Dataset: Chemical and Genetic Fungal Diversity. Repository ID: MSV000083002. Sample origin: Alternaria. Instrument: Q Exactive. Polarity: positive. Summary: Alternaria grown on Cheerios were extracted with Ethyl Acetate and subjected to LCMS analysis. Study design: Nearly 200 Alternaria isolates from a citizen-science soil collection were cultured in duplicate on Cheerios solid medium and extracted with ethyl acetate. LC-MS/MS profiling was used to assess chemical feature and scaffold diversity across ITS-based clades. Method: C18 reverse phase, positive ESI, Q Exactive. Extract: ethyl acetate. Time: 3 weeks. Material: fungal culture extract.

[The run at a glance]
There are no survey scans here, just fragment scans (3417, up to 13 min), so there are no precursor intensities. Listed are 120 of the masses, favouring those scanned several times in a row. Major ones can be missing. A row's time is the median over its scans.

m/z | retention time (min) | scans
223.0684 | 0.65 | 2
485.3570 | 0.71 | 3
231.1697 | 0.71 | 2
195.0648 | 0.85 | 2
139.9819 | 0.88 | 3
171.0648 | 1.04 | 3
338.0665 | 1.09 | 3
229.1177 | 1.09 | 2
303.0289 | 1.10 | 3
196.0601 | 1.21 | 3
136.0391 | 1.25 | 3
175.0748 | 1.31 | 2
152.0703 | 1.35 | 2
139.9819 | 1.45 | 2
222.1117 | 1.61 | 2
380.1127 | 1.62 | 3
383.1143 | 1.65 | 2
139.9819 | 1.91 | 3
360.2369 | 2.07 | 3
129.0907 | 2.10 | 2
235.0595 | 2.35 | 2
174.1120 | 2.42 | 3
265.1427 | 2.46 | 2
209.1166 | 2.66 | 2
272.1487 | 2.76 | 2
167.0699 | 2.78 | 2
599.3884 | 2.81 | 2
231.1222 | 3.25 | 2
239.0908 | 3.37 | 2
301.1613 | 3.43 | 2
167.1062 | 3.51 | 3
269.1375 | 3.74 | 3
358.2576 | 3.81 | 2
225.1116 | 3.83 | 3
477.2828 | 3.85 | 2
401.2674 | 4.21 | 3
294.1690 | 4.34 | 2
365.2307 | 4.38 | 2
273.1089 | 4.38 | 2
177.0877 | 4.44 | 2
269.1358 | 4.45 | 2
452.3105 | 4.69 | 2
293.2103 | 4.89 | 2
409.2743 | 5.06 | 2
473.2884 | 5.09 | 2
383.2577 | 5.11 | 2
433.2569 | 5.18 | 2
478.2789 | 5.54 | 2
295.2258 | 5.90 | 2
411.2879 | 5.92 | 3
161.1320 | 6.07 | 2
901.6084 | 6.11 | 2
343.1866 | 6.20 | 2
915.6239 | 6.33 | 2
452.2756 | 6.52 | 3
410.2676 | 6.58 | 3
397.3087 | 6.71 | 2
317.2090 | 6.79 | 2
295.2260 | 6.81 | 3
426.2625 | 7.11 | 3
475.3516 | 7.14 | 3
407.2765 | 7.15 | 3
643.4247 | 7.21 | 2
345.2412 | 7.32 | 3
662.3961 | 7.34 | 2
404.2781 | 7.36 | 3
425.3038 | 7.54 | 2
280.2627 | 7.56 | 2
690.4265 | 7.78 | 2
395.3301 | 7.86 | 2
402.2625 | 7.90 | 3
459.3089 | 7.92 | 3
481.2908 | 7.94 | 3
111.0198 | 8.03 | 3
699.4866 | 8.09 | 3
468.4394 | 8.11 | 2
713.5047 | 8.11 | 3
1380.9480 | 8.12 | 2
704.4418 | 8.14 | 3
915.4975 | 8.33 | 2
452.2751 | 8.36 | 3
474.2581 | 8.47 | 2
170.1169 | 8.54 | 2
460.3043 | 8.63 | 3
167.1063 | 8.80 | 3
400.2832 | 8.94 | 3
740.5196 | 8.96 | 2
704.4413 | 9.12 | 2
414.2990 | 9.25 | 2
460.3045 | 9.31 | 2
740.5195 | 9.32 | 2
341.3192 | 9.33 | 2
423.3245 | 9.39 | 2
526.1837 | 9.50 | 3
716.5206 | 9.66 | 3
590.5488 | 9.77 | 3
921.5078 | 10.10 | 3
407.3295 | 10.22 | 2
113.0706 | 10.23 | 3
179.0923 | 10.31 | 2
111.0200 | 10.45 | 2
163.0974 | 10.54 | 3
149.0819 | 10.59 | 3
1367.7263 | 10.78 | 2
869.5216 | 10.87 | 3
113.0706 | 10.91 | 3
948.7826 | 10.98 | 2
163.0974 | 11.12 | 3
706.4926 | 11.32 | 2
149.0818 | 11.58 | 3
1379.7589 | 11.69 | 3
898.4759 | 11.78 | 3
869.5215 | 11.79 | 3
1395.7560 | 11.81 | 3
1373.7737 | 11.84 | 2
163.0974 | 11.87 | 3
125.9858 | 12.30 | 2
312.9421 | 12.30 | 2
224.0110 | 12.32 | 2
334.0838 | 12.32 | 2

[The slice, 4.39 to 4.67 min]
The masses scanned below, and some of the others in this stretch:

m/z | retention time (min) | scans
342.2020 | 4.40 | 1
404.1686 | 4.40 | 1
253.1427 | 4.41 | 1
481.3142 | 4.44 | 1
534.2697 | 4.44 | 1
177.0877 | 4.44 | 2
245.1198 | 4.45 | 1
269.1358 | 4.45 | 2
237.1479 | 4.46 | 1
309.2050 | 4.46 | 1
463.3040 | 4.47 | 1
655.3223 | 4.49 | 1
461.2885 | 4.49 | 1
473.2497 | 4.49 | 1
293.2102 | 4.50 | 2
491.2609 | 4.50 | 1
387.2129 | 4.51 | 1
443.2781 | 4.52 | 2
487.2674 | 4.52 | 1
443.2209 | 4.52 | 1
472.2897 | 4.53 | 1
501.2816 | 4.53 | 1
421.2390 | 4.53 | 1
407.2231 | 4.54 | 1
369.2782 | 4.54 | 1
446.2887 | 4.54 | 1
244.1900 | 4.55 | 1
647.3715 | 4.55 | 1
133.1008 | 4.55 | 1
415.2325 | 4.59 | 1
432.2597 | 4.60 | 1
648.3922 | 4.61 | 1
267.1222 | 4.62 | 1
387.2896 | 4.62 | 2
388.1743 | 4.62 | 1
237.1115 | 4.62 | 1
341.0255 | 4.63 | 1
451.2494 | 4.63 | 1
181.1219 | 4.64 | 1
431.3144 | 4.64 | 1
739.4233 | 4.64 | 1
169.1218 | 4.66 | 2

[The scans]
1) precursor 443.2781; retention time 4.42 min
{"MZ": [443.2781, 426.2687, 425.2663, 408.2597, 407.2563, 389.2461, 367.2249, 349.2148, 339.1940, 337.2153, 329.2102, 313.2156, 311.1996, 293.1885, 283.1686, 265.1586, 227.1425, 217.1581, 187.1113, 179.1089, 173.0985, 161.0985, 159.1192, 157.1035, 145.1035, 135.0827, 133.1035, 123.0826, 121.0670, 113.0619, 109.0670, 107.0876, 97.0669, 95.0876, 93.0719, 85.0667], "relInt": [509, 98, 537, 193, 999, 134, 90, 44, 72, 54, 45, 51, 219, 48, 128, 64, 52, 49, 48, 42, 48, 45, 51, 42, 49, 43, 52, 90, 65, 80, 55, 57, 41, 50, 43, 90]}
Ion C27H39O5+, likely [M+H]+ of C27H38O5; structure open.
Ranked candidates for C27H38O5 [M+H]+:
  CC1CCC2(OC1)OC1CC3C4CC=C5CC(=O)CCC5(C)C4CC(=O)C3(C)C1(O)C2C (0.14)
  not listed (0.86)
Peak formulas, by exact mass:
  443.2781 = C27H39O5+ (precursor)
  425.2663 = C27H37O4+
  407.2563 = C27H35O3+
  389.2461 = C27H33O2+
  367.2249 = C24H31O3+
  349.2148 = C24H29O2+
  339.1940 = C22H27O3+
  337.2153 = C23H29O2+
  329.2102 = C21H29O3+
  313.2156 = C21H29O2+
  311.1996 = C21H27O2+
  293.1885 = C21H25O+
  283.1686 = C19H23O2+
  265.1586 = C19H21O+
  227.1425 = C16H19O+
  217.1581 = C15H21O+
  187.1113 = C13H15O+

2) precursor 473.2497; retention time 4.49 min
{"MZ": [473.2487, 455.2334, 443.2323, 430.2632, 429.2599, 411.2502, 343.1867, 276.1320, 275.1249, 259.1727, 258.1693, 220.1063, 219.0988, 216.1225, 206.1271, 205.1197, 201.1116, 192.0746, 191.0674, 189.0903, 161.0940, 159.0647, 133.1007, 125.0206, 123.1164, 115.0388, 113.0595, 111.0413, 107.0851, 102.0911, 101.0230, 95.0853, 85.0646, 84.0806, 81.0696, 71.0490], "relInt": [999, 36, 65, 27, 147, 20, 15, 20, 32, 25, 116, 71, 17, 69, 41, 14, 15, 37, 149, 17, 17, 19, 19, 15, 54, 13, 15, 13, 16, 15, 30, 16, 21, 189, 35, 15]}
Losses from the precursor: CO2 to 429.2599. Fragments with one fitting formula: 159.0647 C7H11O4+, 133.1007 C10H13+, 123.1164 C9H15+, 115.0388 C5H7O3+, 113.0595 C6H9O2+, 107.0851 C8H11+, 102.0911 C5H12NO+, 101.0230 C4H5O3+, 95.0853 C7H11+, 85.0646 C5H9O+, 84.0806 C5H10N+, 81.0696 C6H9+, 71.0490 C4H7O+. Commonly read as 84.0806 (lysine or pipecolate immonium), though other structures fit.

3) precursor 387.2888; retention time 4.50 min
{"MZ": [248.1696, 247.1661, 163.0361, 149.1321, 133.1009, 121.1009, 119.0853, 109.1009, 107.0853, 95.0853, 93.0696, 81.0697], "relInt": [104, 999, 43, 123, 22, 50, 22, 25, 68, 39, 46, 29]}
Tentative composition C25H39O3+. This scan alone may not settle the call.

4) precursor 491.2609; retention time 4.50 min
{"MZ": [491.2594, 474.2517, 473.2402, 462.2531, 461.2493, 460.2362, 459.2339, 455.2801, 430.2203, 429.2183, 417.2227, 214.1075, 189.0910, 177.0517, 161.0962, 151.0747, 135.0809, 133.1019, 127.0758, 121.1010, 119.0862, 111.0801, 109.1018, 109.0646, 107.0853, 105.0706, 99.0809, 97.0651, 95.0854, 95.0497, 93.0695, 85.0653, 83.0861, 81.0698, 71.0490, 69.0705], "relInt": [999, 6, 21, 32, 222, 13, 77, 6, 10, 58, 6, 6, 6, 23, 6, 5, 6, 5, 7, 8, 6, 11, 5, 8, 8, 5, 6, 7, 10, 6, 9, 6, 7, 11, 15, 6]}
Ion C25H40NaO8+, likely [M+Na]+ of C25H40O8; structure open. This scan alone may not settle the call.
Peak formulas, by exact mass:
  491.2594 = C25H40NaO8+ (precursor)
  461.2493 = C24H38NaO7+
  459.2339 = C24H36NaO7+
  177.0517 = C8H10NaO3+
  111.0801 = C7H11O+
  95.0854 = C7H11+
  93.0695 = C7H9+
  81.0698 = C6H9+
  71.0490 = C4H7O+

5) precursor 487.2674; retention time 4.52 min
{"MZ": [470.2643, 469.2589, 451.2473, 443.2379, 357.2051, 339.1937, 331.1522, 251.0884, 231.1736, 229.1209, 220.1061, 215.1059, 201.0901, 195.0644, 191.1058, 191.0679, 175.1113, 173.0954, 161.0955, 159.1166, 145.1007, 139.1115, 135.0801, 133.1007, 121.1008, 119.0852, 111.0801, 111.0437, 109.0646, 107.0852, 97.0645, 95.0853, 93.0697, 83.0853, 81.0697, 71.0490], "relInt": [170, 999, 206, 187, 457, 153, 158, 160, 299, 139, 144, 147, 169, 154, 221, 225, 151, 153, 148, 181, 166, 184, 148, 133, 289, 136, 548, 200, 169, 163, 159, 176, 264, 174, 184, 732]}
Ion formula C28H39O7+; adduct and structure open.
Peak formulas, by exact mass:
  451.2473 = C28H35O5+
  357.2051 = C22H29O4+
  339.1937 = C22H27O3+
  331.1522 = C19H23O5+
  231.1736 = C16H23O+
  229.1209 = C15H17O2+
  215.1059 = C14H15O2+
  201.0901 = C13H13O2+
  195.0644 = C10H11O4+
  191.1058 = C12H15O2+
  175.1113 = C12H15O+
  173.0954 = C12H13O+
  161.0955 = C11H13O+
  159.1166 = C12H15+
  145.1007 = C11H13+
  139.1115 = C9H15O+
  135.0801 = C9H11O+
  133.1007 = C10H13+
  119.0852 = C9H11+
  111.0801 = C7H11O+
  111.0437 = C6H7O2+
  109.0646 = C7H9O+
  107.0852 = C8H11+
  97.0645 = C6H9O+
  95.0853 = C7H11+
  93.0697 = C7H9+
  83.0853 = C6H11+
  81.0697 = C6H9+
  71.0490 = C4H7O+

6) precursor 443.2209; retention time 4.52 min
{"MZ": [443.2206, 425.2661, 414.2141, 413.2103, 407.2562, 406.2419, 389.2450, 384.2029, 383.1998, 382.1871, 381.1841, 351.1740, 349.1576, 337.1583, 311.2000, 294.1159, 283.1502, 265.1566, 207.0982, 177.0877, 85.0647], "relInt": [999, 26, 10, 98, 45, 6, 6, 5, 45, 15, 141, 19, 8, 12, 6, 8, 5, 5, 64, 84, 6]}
[M+Na]+ of C16H32N6O7; a weak lead is COCOCN(COC)c1nc(N(COC)COC)nc(N(COC)COC)n1 or something close to it.
Ranked candidates for C16H32N6O7 [M+Na]+:
  COCOCN(COC)c1nc(N(COC)COC)nc(N(COC)COC)n1 (0.20)
  COCN(COC)c1nc(N(COC)COC)nc(N(COC)COCCO)n1 (in silico) (0.04)
  not listed (0.76)
Peak formulas, by exact mass:
  443.2206 = C16H32N6NaO7+ (precursor)
  413.2103 = C15H30N6NaO6+
  383.1998 = C14H28N6NaO5+
  381.1841 = C14H26N6NaO5+
  351.1740 = C13H24N6NaO4+
  337.1583 = C12H22N6NaO4+
  294.1159 = C10H17N5NaO4+

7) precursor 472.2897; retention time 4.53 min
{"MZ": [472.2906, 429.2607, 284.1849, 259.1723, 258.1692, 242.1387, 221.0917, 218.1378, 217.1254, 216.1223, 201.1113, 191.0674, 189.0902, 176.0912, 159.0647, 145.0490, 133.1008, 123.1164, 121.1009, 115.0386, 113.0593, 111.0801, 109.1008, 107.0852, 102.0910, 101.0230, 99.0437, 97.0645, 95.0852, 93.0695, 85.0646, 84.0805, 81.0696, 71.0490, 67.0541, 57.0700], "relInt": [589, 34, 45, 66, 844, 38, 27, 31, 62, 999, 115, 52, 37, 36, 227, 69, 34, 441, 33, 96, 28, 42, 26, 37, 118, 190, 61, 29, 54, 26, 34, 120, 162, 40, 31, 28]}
Tentative composition C24H42NO8+. This scan alone may not settle the call.
Peak formulas, by exact mass:
  472.2906 = C24H42NO8+ (precursor)
  284.1849 = C15H26NO4+
  258.1692 = C13H24NO4+
  216.1223 = C10H18NO4+
  201.1113 = C10H17O4+
  159.0647 = C7H11O4+
  145.0490 = C6H9O4+
  123.1164 = C9H15+
  115.0386 = C5H7O3+
  111.0801 = C7H11O+
  102.0910 = C5H12NO+
  101.0230 = C4H5O3+
  99.0437 = C5H7O2+
  95.0852 = C7H11+
  84.0805 = C5H10N+
  81.0696 = C6H9+

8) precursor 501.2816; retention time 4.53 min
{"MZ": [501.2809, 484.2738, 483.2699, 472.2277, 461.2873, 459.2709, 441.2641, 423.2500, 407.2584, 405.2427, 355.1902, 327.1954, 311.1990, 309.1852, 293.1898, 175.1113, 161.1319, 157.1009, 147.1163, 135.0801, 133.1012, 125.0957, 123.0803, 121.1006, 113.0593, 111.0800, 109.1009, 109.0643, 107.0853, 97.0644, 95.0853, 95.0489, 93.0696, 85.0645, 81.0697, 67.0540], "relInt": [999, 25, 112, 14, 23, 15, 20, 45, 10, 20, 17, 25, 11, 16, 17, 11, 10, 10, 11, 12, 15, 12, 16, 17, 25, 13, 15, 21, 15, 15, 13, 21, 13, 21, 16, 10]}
Tentative composition C27H42NaO7+.
Peak formulas, by exact mass:
  501.2809 = C27H42NaO7+ (precursor)
  483.2699 = C27H40NaO6+
  459.2709 = C25H40NaO6+
  423.2500 = C25H36NaO4+
  407.2584 = C27H35O3+
  405.2427 = C27H33O3+
  327.1954 = C21H27O3+
  311.1990 = C21H27O2+
  175.1113 = C12H15O+
  161.1319 = C12H17+
  157.1009 = C12H13+
  147.1163 = C11H15+
  135.0801 = C9H11O+
  133.1012 = C10H13+
  125.0957 = C8H13O+
  123.0803 = C8H11O+
  113.0593 = C6H9O2+
  111.0800 = C7H11O+
  109.1009 = C8H13+
  109.0643 = C7H9O+
  107.0853 = C8H11+
  97.0644 = C6H9O+
  95.0853 = C7H11+
  95.0489 = C6H7O+
  93.0696 = C7H9+
  85.0645 = C5H9O+
  81.0697 = C6H9+
  67.0540 = C5H7+

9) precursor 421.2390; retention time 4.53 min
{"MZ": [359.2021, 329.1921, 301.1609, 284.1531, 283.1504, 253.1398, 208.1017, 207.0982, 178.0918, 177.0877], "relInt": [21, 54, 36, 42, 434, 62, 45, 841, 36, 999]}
Appears at about the same time as scan 6, and together they fit one molecule, C16H32N6O7, as [M+Na]+ there and [M+H]+ here. Likely COCOCN(COC)c1nc(N(COC)COC)nc(N(COC)COC)n1 (C16H32N6O7, [M+H]+). Likely class: Organonitrogen compounds.
Ranked candidates for C16H32N6O7 [M+H]+:
  COCOCN(COC)c1nc(N(COC)COC)nc(N(COC)COC)n1 (0.76)
  not listed (0.24)
Peak formulas, by exact mass:
  329.1921 = C13H25N6O4+
  207.0982 = C8H11N6O+
  177.0877 = C7H9N6+

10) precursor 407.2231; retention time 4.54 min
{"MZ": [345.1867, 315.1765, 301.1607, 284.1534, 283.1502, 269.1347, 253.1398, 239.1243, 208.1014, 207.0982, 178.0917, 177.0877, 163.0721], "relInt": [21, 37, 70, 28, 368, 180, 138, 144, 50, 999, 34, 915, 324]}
Ion C15H31N6O7+, likely [M+H]+ of C15H30N6O7; structure open.
Ranked candidates for C15H30N6O7 [M+H]+:
  COCOCN(COC)c1nc(N(CO)COC)nc(N(COC)COC)n1 (0.49)
  not listed (0.51)
Peak formulas, by exact mass:
  301.1607 = C11H21N6O4+
  283.1502 = C10H23N2O7+
  207.0982 = C8H11N6O+
  177.0877 = C7H9N6+
  163.0721 = C6H7N6+

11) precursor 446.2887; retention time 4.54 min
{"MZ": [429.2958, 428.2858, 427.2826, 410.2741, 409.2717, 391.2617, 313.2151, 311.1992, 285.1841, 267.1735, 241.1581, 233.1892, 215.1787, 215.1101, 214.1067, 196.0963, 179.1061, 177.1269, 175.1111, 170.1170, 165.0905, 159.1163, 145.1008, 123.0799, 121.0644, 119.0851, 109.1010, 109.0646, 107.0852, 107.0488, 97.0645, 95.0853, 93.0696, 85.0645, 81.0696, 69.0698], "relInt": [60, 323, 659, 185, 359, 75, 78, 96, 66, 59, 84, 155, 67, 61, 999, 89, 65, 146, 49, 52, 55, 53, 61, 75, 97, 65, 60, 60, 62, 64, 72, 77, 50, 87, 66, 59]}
Tentative composition C26H40NO5+. Another ion of the same compound would help confirm this.

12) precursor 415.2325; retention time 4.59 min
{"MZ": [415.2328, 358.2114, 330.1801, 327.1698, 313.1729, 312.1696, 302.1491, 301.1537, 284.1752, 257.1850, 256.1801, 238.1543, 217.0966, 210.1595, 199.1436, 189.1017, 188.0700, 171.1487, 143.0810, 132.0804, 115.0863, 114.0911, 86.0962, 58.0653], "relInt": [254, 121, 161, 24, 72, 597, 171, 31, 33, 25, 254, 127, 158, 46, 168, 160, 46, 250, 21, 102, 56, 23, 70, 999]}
[M+H]+, C22H30N4O4, CC(C)CC1NC(=O)C(C)N(C)C(=O)CNC(=O)C(=Cc2ccccc2)N(C)C1=O, Tentoxin [level 2] A positional isomer or stereoisomer could give the same spectrum. (Organic acids and derivatives > Carboxylic acids and derivatives).
Peak formulas, by exact mass:
  415.2328 = C22H31N4O4+ (precursor)
  358.2114 = C20H28N3O3+
  330.1801 = C18H24N3O3+
  327.1698 = C19H23N2O3+
  312.1696 = C18H22N3O2+
  302.1491 = C16H20N3O3+
  301.1537 = C17H21N2O3+
  284.1752 = C17H22N3O+
  256.1801 = C16H22N3+
  238.1543 = C12H20N3O2+
  217.0966 = C12H13N2O2+
  210.1595 = C11H20N3O+
  199.1436 = C10H19N2O2+
  189.1017 = C11H13N2O+
  188.0700 = C11H10NO2+
  171.1487 = C9H19N2O+
  143.0810 = C6H11N2O2+
  132.0804 = C9H10N+
  115.0863 = C5H11N2O+
  114.0911 = C6H12NO+
  86.0962 = C5H12N+
  58.0653 = C3H8N+

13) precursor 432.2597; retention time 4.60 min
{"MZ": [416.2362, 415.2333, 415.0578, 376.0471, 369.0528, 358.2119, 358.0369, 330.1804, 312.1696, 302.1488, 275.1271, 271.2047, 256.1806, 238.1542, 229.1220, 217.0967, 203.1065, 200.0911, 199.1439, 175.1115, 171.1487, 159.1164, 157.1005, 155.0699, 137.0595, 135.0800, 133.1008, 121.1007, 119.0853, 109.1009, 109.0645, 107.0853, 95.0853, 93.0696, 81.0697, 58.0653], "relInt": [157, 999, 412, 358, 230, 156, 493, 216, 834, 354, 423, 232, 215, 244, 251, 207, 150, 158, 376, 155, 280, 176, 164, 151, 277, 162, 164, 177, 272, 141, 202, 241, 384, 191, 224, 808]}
Appears at about the same time as scan 12, and the two masses fit one molecule, C22H30N4O4, as [M+H]+ there and [M+NH4]+ here. So this ion is probably C22H34N5O4+.
Peak formulas, by exact mass:
  415.2333 = C22H31N4O4+
  358.2119 = C20H28N3O3+
  330.1804 = C18H24N3O3+
  312.1696 = C18H22N3O2+
  302.1488 = C16H20N3O3+
  275.1271 = C16H19O4+
  271.2047 = C19H27O+
  256.1806 = C16H22N3+
  238.1542 = C12H20N3O2+
  229.1220 = C15H17O2+
  217.0967 = C12H13N2O2+
  203.1065 = C13H15O2+
  200.0911 = C9H14NO4+
  199.1439 = C10H19N2O2+
  175.1115 = C12H15O+
  171.1487 = C9H19N2O+
  159.1164 = C12H15+
  157.1005 = C12H13+
  155.0699 = C8H11O3+
  137.0595 = C8H9O2+
  135.0800 = C9H11O+
  133.1008 = C10H13+
  119.0853 = C9H11+
  109.1009 = C8H13+
  109.0645 = C7H9O+
  107.0853 = C8H11+
  95.0853 = C7H11+
  93.0696 = C7H9+
  81.0697 = C6H9+
  58.0653 = C3H8N+

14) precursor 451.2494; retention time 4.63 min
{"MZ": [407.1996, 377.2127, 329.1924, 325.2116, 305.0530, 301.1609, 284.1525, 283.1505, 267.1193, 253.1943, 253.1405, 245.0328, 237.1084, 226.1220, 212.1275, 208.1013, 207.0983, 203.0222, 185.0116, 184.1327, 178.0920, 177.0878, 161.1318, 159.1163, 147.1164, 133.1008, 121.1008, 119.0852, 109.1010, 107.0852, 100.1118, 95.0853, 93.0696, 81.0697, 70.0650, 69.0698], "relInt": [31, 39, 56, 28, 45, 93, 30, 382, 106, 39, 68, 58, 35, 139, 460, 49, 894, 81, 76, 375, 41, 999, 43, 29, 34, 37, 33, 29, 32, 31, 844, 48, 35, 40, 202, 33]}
Fragments with one fitting formula: 100.1118 C6H14N+, 70.0650 C4H8N+. Commonly read as 70.0650 (proline immonium), though other structures fit.

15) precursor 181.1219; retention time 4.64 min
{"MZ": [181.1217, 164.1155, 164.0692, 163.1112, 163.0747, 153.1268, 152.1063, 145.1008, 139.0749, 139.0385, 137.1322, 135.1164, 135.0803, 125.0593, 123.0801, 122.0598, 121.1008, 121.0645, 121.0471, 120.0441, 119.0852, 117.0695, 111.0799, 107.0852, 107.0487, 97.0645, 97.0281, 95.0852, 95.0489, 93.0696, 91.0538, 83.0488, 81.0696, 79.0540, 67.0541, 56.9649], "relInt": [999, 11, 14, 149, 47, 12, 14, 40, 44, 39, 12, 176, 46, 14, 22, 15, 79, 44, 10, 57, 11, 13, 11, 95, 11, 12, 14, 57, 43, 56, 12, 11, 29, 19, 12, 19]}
Likely Dihydroactinidiolide, CC1(C)CCCC2(C)OC(=O)C=C12 (C11H16O2, [M+H]+).
Ranked candidates for C11H16O2 [M+H]+:
  Dihydroactinidiolide, CC1(C)CCCC2(C)OC(=O)C=C12 (0.80)
  not listed (0.20)
Peak formulas, by exact mass:
  181.1217 = C11H17O2+ (precursor)
  163.1112 = C11H15O+
  153.1268 = C10H17O+
  145.1008 = C11H13+
  139.0749 = C8H11O2+
  137.1322 = C10H17+
  135.1164 = C10H15+
  135.0803 = C9H11O+
  125.0593 = C7H9O2+
  123.0801 = C8H11O+
  121.0645 = C8H9O+
  119.0852 = C9H11+
  117.0695 = C9H9+
  111.0799 = C7H11O+
  107.0852 = C8H11+
  107.0487 = C7H7O+
  97.0645 = C6H9O+
  97.0281 = C5H5O2+
  95.0852 = C7H11+
  95.0489 = C6H7O+
  93.0696 = C7H9+
  91.0538 = C7H7+
  83.0488 = C5H7O+
  81.0696 = C6H9+
  79.0540 = C6H7+
  67.0541 = C5H7+

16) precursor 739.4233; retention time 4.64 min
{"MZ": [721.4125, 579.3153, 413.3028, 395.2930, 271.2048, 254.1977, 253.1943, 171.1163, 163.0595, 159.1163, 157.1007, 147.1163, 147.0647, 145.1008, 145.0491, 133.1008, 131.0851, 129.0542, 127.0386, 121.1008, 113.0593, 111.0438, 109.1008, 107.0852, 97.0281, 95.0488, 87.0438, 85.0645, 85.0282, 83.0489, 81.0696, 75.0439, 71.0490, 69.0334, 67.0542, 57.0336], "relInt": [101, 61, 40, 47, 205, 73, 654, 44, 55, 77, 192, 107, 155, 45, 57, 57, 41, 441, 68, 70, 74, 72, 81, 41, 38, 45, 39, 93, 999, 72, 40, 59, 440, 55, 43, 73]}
[M+H]+ of C39H62O13; a weak lead is CC1OC(OC2C(OC3CCC4(C)C(=CCC5C4CCC4(C)C5CC5OC6(CCC(CO)CO6)C(C)C54)C3)OC(CO)C(O)C2O)C(O)C(O)C1O or something close to it. Likely class: Steroids and steroid derivatives.
Peak formulas, by exact mass:
  721.4125 = C39H61O12+
  579.3153 = C31H47O10+
  413.3028 = C27H41O3+
  395.2930 = C27H39O2+
  271.2048 = C19H27O+
  253.1943 = C19H25+
  171.1163 = C13H15+
  163.0595 = C6H11O5+
  159.1163 = C12H15+
  157.1007 = C12H13+
  147.1163 = C11H15+
  147.0647 = C6H11O4+
  145.1008 = C11H13+
  145.0491 = C6H9O4+
  133.1008 = C10H13+
  131.0851 = C10H11+
  129.0542 = C6H9O3+
  127.0386 = C6H7O3+
  113.0593 = C6H9O2+
  111.0438 = C6H7O2+
  109.1008 = C8H13+
  107.0852 = C8H11+
  95.0488 = C6H7O+
  85.0645 = C5H9O+
  85.0282 = C4H5O2+
  83.0489 = C5H7O+
  81.0696 = C6H9+
  75.0439 = C3H7O2+
  71.0490 = C4H7O+
  69.0334 = C4H5O+
  67.0542 = C5H7+
  57.0336 = C3H5O+

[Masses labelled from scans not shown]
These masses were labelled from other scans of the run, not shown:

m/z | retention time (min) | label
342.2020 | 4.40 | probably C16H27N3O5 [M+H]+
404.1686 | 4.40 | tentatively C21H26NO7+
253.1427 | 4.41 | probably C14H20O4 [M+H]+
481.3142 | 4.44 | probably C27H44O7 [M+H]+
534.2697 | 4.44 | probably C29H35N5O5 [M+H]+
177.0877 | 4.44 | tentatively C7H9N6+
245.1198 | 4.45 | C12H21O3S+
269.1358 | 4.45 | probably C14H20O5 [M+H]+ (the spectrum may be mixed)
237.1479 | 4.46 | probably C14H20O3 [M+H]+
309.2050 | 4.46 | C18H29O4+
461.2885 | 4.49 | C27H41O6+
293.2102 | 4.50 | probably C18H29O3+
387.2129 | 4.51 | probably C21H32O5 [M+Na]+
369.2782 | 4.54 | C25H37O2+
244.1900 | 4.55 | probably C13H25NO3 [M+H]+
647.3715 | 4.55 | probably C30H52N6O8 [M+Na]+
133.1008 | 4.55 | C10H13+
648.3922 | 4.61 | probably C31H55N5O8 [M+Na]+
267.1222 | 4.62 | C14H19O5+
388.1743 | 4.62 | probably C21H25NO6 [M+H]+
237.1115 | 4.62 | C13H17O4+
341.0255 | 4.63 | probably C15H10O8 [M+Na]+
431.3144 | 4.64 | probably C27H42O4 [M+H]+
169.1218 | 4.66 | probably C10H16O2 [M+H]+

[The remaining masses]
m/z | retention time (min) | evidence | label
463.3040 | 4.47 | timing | probably [M+H-H2O]+ of the molecule that gives 481.3142 (C27H44O7)
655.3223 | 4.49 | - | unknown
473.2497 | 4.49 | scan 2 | unknown
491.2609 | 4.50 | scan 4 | probably C25H40O8 [M+Na]+
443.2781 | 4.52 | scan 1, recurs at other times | probably C27H38O5 [M+H]+ (perhaps background, or a peak's tail)
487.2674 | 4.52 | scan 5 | C28H39O7+
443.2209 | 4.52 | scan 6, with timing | probably [M+Na]+ of the molecule that gives 421.2390 (likely COCOCN(COC)c1nc(N(COC)COC)nc(N(COC)COC)n1), usually a lab contaminant
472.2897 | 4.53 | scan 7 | tentatively C24H42NO8+
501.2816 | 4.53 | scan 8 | tentatively C27H42NaO7+
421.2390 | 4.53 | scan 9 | likely COCOCN(COC)c1nc(N(COC)COC)nc(N(COC)COC)n1, C16H32N6O7 [M+H]+, usually a lab contaminant
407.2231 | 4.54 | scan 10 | probably C15H30N6O7 [M+H]+
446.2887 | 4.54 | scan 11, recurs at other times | tentatively C26H40NO5+ (perhaps background, or a peak's tail)
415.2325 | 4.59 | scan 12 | putatively Tentoxin or an isomer, C22H30N4O4 [M+H]+
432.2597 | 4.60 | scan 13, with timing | probably [M+NH4]+ of the molecule that gives 415.2325 (putatively Tentoxin or an isomer)
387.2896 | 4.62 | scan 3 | tentatively C25H39O3+
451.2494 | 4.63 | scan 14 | unknown
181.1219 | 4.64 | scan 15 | likely Dihydroactinidiolide, C11H16O2 [M+H]+
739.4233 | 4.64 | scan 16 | tentatively CC1OC(OC2C(OC3CCC4(C)C(=CCC5C4CCC4(C)C5CC5OC6(CCC(CO)CO6)C(C)C54)C3)OC(CO)C(O)C2O)C(O)C(O)C1O or an isomer, C39H62O13 [M+H]+

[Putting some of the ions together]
- At 4.44 min, 2 masses probably come from one molecule, C27H44O7: 481.3142 [M+H]+ and 463.3040 [M+H-H2O]+.
- At 4.53 min, 2 masses probably come from one molecule, likely COCOCN(COC)c1nc(N(COC)COC)nc(N(COC)COC)n1 (C16H32N6O7), usually a lab contaminant: 421.2390 [M+H]+ and 443.2209 [M+Na]+.
- At 4.59 min, 2 masses probably come from one molecule, putatively Tentoxin or an isomer (C22H30N4O4): 415.2325 [M+H]+ and 432.2597 [M+NH4]+.